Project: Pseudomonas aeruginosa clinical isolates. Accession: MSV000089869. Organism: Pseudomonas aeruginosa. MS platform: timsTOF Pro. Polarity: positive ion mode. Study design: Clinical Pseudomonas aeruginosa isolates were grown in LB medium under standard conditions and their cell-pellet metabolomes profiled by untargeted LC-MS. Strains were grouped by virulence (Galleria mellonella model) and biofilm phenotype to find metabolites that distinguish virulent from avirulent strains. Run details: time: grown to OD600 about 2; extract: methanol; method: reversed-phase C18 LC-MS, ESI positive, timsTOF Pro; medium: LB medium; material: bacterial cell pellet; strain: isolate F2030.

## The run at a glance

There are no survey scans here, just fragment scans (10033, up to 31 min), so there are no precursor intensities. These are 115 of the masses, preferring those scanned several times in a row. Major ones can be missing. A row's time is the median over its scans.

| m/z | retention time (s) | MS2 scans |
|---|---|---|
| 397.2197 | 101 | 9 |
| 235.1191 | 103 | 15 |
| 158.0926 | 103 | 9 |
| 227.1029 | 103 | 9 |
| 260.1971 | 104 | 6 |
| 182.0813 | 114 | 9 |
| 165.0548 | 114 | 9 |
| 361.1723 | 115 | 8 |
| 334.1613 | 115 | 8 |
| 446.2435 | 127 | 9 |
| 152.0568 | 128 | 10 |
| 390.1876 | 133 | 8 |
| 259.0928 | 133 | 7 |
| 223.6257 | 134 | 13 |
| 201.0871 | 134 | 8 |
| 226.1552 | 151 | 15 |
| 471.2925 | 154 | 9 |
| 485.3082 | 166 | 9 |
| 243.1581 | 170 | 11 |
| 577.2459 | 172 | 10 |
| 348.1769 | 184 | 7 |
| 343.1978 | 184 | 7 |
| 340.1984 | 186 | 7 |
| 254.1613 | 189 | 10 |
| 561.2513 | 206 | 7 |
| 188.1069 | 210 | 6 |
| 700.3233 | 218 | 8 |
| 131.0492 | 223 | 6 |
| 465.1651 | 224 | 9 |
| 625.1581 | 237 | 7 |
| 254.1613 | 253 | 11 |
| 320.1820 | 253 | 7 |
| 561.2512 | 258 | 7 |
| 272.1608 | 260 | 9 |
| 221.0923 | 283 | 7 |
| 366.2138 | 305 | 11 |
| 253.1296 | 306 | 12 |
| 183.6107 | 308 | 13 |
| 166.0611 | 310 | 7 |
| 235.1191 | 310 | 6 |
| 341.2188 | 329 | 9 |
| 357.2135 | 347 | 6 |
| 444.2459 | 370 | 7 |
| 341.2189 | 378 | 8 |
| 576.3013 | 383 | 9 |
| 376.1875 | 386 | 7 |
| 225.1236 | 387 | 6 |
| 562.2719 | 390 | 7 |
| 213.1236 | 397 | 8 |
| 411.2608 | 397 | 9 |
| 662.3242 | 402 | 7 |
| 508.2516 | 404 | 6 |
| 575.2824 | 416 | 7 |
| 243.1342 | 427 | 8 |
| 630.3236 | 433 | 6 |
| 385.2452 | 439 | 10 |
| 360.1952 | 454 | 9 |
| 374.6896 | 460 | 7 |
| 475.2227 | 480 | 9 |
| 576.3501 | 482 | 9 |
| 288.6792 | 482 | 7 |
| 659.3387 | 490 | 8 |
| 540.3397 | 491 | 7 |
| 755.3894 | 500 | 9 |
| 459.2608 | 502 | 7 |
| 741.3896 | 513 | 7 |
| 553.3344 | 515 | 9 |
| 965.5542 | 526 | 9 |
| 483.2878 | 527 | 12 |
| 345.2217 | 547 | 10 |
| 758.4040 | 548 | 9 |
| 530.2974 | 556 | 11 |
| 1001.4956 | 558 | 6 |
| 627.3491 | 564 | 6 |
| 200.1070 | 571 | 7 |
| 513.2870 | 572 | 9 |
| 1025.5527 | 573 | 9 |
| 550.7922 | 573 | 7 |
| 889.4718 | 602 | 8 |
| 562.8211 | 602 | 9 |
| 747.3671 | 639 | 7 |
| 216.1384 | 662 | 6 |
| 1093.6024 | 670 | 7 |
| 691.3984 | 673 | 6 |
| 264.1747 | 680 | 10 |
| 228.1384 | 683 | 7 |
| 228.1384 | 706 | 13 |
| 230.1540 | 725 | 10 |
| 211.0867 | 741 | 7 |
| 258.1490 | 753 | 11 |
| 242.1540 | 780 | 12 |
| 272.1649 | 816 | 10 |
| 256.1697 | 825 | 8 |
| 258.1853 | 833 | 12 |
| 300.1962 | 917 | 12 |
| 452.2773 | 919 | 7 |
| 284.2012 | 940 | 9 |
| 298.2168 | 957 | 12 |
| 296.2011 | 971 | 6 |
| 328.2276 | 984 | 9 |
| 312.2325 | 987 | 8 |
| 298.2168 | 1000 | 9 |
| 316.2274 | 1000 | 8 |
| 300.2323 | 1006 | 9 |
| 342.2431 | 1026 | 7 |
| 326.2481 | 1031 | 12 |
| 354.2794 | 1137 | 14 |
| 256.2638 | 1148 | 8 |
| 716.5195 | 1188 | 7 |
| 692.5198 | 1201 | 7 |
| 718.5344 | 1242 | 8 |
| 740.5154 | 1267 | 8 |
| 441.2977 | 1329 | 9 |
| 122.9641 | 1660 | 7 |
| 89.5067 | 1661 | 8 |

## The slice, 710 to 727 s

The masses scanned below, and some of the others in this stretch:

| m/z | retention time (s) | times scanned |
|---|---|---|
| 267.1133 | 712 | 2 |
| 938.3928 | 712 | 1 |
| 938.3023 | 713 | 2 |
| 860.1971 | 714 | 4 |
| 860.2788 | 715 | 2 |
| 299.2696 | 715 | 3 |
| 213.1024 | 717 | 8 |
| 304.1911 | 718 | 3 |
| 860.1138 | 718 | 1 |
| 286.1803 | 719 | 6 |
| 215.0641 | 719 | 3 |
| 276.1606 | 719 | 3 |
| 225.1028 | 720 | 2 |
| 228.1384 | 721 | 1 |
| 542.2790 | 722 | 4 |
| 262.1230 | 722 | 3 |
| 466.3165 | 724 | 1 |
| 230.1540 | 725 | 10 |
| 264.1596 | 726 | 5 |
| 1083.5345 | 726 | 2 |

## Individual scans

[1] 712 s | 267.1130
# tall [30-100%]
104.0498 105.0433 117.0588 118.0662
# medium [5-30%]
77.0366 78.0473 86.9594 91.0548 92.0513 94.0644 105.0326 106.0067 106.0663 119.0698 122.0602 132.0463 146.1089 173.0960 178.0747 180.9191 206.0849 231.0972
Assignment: Ion C16H15N2O2+, likely [M+H]+ of C16H14N2O2; structure open.

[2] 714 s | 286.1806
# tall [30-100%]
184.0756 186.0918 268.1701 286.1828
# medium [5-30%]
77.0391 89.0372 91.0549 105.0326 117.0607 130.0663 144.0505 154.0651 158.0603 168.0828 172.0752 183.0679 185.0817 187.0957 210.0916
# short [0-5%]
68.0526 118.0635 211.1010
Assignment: Level 4: C18H24NO2+.
Peak formulas, by exact mass:
  286.1828 = C18H24NO2+ precursor
  268.1701 = C18H22NO+
  186.0918 = C12H12NO+
  184.0756 = C12H10NO+
  183.0679 = C12H9NO+•
  172.0752 = C11H10NO+
  158.0603 = C10H8NO+
  154.0651 = C11H8N+
  105.0326 = C7H5O+
  91.0549 = C7H7+
  77.0391 = C6H5+

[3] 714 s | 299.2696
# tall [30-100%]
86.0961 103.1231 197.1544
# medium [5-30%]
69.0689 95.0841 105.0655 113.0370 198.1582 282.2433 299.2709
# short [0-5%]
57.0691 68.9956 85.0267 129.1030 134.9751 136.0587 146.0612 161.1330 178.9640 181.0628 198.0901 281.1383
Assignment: Ion C17H35N2O2+, likely [M+H]+ of C17H34N2O2; structure open.
Chance of each structure for C17H34N2O2 [M+H]+:
  CCCCCCCCCC(=O)CC(=O)NCCCCCN (in silico) 18%
  not listed 82%
Peak formulas, by exact mass:
  299.2709 = C17H35N2O2+ precursor
  282.2433 = C17H32NO2+
  197.1544 = C12H21O2+
  161.1330 = C12H17+
  129.1030 = C6H13N2O+
  105.0655 = C3H9N2O2+
  103.1231 = C5H15N2+
  86.0961 = C5H12N+
  57.0691 = C4H9+

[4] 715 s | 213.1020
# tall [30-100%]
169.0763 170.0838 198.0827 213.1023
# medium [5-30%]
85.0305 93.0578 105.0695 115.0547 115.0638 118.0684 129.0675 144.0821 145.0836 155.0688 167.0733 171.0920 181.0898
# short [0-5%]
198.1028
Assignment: Ion C13H13N2O+, likely [M+H]+ of C13H12N2O; structure open.
Chance of each structure for C13H12N2O [M+H]+:
  Harmine, COc1ccc2c(c1)[nH]c1c(C)nccc12 43%
  6-Methoxyharman, COc1ccc2[nH]c3c(C)nccc3c2c1 9%
  not listed 48%
Peak formulas, by exact mass:
  213.1023 = C13H13N2O+ precursor
  171.0920 = C11H11N2+
  170.0838 = C11H10N2+•
  169.0763 = C11H9N2+
  115.0547 = C9H7+
  105.0695 = C8H9+
  93.0578 = C6H7N+•

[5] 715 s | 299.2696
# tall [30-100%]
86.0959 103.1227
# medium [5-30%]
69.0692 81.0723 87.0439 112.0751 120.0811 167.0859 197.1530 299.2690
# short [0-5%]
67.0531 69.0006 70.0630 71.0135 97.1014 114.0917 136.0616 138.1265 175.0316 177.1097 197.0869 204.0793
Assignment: Ion C17H35N2O2+, likely [M+H]+ of C17H34N2O2; structure open.
Chance of each structure for C17H34N2O2 [M+H]+:
  CCCCCCCCCC(=O)CC(=O)NCCCCCN (in silico) 18%
  not listed 82%
Peak formulas, by exact mass:
  299.2690 = C17H35N2O2+ precursor
  197.1530 = C12H21O2+
  120.0811 = C8H10N+
  114.0917 = C6H12NO+
  112.0751 = C6H10NO+
  103.1227 = C5H15N2+
  87.0439 = C4H7O2+
  86.0959 = C5H12N+
  69.0692 = C5H9+

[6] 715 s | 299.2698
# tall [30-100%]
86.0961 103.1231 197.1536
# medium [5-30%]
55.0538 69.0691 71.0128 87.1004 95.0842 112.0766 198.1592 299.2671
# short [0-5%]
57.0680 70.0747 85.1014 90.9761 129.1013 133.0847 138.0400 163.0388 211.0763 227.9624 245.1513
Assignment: Ion C17H35N2O2+, likely [M+H]+ of C17H34N2O2; structure open.
Chance of each structure for C17H34N2O2 [M+H]+:
  CCCCCCCCCC(=O)CC(=O)NCCCCCN (in silico) 18%
  not listed 82%
Peak formulas, by exact mass:
  299.2671 = C17H35N2O2+ precursor
  197.1536 = C12H21O2+
  112.0766 = C6H10NO+
  103.1231 = C5H15N2+
  86.0961 = C5H12N+
  71.0128 = C3H3O2+
  69.0691 = C5H9+
  55.0538 = C4H7+

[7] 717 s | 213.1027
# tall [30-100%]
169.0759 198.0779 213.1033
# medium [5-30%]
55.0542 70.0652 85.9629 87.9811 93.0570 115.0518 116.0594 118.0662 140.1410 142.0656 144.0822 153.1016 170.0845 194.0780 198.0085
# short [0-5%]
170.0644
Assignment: Ion C13H13N2O+, likely [M+H]+ of C13H12N2O; structure open.
Chance of each structure for C13H12N2O [M+H]+:
  Harmine, COc1ccc2c(c1)[nH]c1c(C)nccc12 43%
  6-Methoxyharman, COc1ccc2[nH]c3c(C)nccc3c2c1 10%
  not listed 47%
Peak formulas, by exact mass:
  213.1033 = C13H13N2O+ precursor
  198.0779 = C12H10N2O+•
  170.0845 = C11H10N2+•
  169.0759 = C11H9N2+
  142.0656 = C10H8N+
  93.0570 = C6H7N+•
  70.0652 = C4H8N+
  55.0542 = C4H7+

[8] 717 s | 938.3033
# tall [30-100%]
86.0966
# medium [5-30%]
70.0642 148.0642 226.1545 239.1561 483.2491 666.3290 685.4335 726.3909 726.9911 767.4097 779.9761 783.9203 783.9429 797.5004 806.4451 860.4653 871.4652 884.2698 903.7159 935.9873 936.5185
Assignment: Neutral losses: 3 H2O to 884.2698. Low-mass fragments fit 86.0966 C5H12N+. Possible markers: 86.0966 (leucine or isoleucine immonium). No confident formula. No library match.

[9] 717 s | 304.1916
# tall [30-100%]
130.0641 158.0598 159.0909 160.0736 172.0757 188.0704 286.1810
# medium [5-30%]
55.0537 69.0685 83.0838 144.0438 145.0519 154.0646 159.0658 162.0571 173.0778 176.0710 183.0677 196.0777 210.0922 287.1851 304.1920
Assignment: Best ion formula, uncertain: C18H26NO3+.
Peak formulas, by exact mass:
  304.1920 = C18H26NO3+ precursor
  286.1810 = C18H24NO2+
  188.0704 = C11H10NO2+
  176.0710 = C10H10NO2+
  172.0757 = C11H10NO+
  158.0598 = C10H8NO+
  154.0646 = C11H8N+
  144.0438 = C9H6NO+
  55.0537 = C4H7+

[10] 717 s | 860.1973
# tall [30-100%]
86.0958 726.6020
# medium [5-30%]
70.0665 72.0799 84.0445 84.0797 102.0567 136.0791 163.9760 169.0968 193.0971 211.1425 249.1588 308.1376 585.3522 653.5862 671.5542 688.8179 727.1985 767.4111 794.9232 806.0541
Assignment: Low-mass fragments fit 86.0958 C5H12N+, 84.0445 C4H6NO+. Possible markers: 86.0958 (leucine or isoleucine immonium), 84.0445 (glutamate or glutamine fragment). No confident formula. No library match.

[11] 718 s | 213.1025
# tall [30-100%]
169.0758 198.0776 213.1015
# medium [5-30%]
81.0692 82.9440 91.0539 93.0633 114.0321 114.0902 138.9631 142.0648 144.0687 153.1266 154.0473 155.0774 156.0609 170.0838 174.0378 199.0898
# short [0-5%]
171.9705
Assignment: Ion C13H13N2O+, likely [M+H]+ of C13H12N2O; structure open.

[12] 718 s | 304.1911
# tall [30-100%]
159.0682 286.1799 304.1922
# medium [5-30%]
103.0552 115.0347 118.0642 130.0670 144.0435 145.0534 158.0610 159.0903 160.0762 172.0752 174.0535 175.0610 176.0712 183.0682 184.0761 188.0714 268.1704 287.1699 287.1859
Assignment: Composition C18H26NO3+; not identified further.
Peak formulas, by exact mass:
  304.1922 = C18H26NO3+ precursor
  286.1799 = C18H24NO2+
  268.1704 = C18H22NO+
  188.0714 = C11H10NO2+
  176.0712 = C10H10NO2+
  172.0752 = C11H10NO+
  160.0762 = C10H10NO+
  159.0682 = C10H9NO+•
  158.0610 = C10H8NO+
  144.0435 = C9H6NO+
  103.0552 = C8H7+

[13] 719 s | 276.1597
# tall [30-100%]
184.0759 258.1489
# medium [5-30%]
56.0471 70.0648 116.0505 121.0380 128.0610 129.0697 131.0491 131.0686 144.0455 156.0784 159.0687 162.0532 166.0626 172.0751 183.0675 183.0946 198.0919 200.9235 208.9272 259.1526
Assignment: Neutral losses: H2O to 258.1489. Formula candidates: C16H22NO3+, score 0.92. Top candidate: [M+H]+ of C16H21NO3. Assuming C16H22NO3+: assigned ions: 258.1489 C16H20NO2+, 198.0919 C13H12NO+, 172.0751 C11H10NO+, 131.0491 C9H7O+, 129.0697 C10H9+, 116.0505 C8H6N+, 70.0648 C4H8N+. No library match.

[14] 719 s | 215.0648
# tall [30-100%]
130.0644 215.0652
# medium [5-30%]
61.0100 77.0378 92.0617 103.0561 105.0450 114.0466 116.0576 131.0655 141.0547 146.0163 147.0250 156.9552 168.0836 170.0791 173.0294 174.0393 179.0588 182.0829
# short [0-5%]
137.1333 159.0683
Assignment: Best ion formula, uncertain: C12H11N2S+. A better scan would help confirm this.
Peak formulas, by exact mass:
  215.0652 = C12H11N2S+ precursor
  173.0294 = C10H7NS+•
  130.0644 = C9H8N+
  114.0466 = C9H6+•
  105.0450 = C6H5N2+
  92.0617 = C7H8+•
  77.0378 = C6H5+
  61.0100 = C2H5S+

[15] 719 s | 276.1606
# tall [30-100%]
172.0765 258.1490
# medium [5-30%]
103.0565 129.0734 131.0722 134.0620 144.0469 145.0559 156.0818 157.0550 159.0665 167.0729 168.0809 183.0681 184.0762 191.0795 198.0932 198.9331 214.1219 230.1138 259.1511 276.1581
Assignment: Composition C16H22NO3+; not identified further. A better scan would help confirm this.

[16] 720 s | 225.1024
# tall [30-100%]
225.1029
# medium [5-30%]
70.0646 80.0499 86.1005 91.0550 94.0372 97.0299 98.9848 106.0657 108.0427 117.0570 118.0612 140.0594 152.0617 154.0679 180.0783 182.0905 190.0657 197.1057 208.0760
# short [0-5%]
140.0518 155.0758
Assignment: Best ion formula, uncertain: C14H13N2O+.

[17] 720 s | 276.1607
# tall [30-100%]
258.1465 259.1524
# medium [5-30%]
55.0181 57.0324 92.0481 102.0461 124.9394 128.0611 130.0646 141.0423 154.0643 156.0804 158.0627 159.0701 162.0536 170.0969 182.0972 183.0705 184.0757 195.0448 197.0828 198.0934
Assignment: Composition C16H22NO3+; not identified further. A better scan would help confirm this.

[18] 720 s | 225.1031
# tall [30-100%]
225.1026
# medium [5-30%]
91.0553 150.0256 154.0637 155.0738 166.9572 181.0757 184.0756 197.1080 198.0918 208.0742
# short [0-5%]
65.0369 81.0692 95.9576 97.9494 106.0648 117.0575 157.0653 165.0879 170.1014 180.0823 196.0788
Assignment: Neutral losses: HCN to 198.0918, CO to 197.1080, CH3NO to 180.0823. Low-mass fragments fit 106.0648 C7H8N+. No confident formula. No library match.

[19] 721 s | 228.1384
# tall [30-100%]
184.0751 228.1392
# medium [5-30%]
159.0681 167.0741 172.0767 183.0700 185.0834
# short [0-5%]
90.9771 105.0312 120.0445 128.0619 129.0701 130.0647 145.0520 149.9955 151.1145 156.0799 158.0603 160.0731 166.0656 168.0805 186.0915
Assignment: The ion is best explained as C15H18NO+.
Peak formulas, by exact mass:
  228.1392 = C15H18NO+ precursor
  186.0915 = C12H12NO+
  185.0834 = C12H11NO+•
  184.0751 = C12H10NO+
  172.0767 = C11H10NO+
  168.0805 = C12H10N+
  167.0741 = C12H9N+•
  166.0656 = C12H8N+
  159.0681 = C10H9NO+•
  158.0603 = C10H8NO+
  156.0799 = C11H10N+
  130.0647 = C9H8N+
  129.0701 = C10H9+
  128.0619 = C10H8+•
  120.0445 = C7H6NO+

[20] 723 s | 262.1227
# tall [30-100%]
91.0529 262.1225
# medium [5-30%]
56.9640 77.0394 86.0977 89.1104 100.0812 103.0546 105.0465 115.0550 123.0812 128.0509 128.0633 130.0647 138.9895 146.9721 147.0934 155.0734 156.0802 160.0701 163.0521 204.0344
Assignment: Best ion formula, uncertain: C18H16NO+.

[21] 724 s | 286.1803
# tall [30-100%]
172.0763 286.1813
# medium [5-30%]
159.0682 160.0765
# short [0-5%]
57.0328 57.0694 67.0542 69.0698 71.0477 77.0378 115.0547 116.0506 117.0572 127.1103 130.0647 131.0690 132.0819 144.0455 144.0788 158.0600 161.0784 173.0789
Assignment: Ion C18H24NO2+, likely [M+H]+ of C18H23NO2; structure open. Class: Quinolines and derivatives.
Chance of each structure for C18H23NO2 [M+H]+:
  CCCCCC(=O)CCCc1cc(=O)c2ccccc2[nH]1 (in silico) 8%
  3-methyl-2-octanoyl-1H-quinolin-4-one, CCCCCCCC(=O)c1[nH]c2ccccc2c(=O)c1C 5%
  CCCCCCC(=O)CCc1cc(=O)c2ccccc2[nH]1 (in silico) 3%
  not listed 84%
Peak formulas, by exact mass:
  286.1813 = C18H24NO2+ precursor
  172.0763 = C11H10NO+
  160.0765 = C10H10NO+
  159.0682 = C10H9NO+•
  158.0600 = C10H8NO+
  144.0455 = C9H6NO+
  130.0647 = C9H8N+
  67.0542 = C5H7+
  57.0328 = C3H5O+

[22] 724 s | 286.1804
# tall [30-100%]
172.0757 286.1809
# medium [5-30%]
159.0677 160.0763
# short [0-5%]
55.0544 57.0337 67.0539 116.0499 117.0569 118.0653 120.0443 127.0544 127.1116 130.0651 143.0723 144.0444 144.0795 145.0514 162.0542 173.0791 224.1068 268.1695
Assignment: Ion C18H24NO2+, likely [M+H]+ of C18H23NO2; structure open.
Chance of each structure for C18H23NO2 [M+H]+:
  CCCCCC(=O)CCCc1cc(=O)c2ccccc2[nH]1 (in silico) 8%
  3-methyl-2-octanoyl-1H-quinolin-4-one, CCCCCCCC(=O)c1[nH]c2ccccc2c(=O)c1C 5%
  CCCCCCC(=O)CCc1cc(=O)c2ccccc2[nH]1 (in silico) 3%
  not listed 84%
Peak formulas, by exact mass:
  286.1809 = C18H24NO2+ precursor
  172.0757 = C11H10NO+
  162.0542 = C9H8NO2+
  160.0763 = C10H10NO+
  159.0677 = C10H9NO+•
  144.0444 = C9H6NO+
  130.0651 = C9H8N+
  127.1116 = C8H15O+
  118.0653 = C8H8N+
  116.0499 = C8H6N+
  67.0539 = C5H7+

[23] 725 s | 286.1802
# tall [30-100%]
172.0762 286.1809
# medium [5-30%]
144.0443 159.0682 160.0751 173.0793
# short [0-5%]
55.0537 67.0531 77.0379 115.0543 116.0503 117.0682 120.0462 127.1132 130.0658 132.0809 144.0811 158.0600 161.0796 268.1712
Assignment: Ion C18H24NO2+, likely [M+H]+ of C18H23NO2; structure open.
Chance of each structure for C18H23NO2 [M+H]+:
  CCCCCC(=O)CCCc1cc(=O)c2ccccc2[nH]1 (in silico) 8%
  3-methyl-2-octanoyl-1H-quinolin-4-one, CCCCCCCC(=O)c1[nH]c2ccccc2c(=O)c1C 5%
  CCCCCCC(=O)CCc1cc(=O)c2ccccc2[nH]1 (in silico) 3%
  not listed 84%
Peak formulas, by exact mass:
  286.1809 = C18H24NO2+ precursor
  172.0762 = C11H10NO+
  160.0751 = C10H10NO+
  159.0682 = C10H9NO+•
  144.0443 = C9H6NO+
  130.0658 = C9H8N+
  116.0503 = C8H6N+

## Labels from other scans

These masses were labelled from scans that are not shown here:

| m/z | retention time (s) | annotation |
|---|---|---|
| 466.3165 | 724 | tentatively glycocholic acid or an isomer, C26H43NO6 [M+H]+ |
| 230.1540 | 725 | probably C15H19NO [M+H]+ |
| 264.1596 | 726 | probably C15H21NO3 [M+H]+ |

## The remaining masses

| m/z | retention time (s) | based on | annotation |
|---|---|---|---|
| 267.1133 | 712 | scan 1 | probably C16H14N2O2 [M+H]+ |
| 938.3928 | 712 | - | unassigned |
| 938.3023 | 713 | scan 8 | unassigned |
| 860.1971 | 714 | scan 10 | unassigned |
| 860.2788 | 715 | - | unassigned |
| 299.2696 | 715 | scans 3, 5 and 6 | probably C17H34N2O2 [M+H]+ |
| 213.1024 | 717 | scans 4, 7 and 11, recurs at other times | probably C13H12N2O [M+H]+ (perhaps background, or a peak's tail) |
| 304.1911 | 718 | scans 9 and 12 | tentatively C18H26NO3+ |
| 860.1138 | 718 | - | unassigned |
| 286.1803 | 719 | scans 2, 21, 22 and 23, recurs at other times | probably C18H23NO2 [M+H]+ (perhaps background, or a peak's tail) |
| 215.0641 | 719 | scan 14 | tentatively C12H11N2S+ |
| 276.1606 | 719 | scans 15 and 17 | probably C16H22NO3+ |
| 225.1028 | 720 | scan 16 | tentatively C14H13N2O+ |
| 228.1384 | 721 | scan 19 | C15H18NO+ |
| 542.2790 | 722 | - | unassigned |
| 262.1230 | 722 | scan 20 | tentatively C18H16NO+ |
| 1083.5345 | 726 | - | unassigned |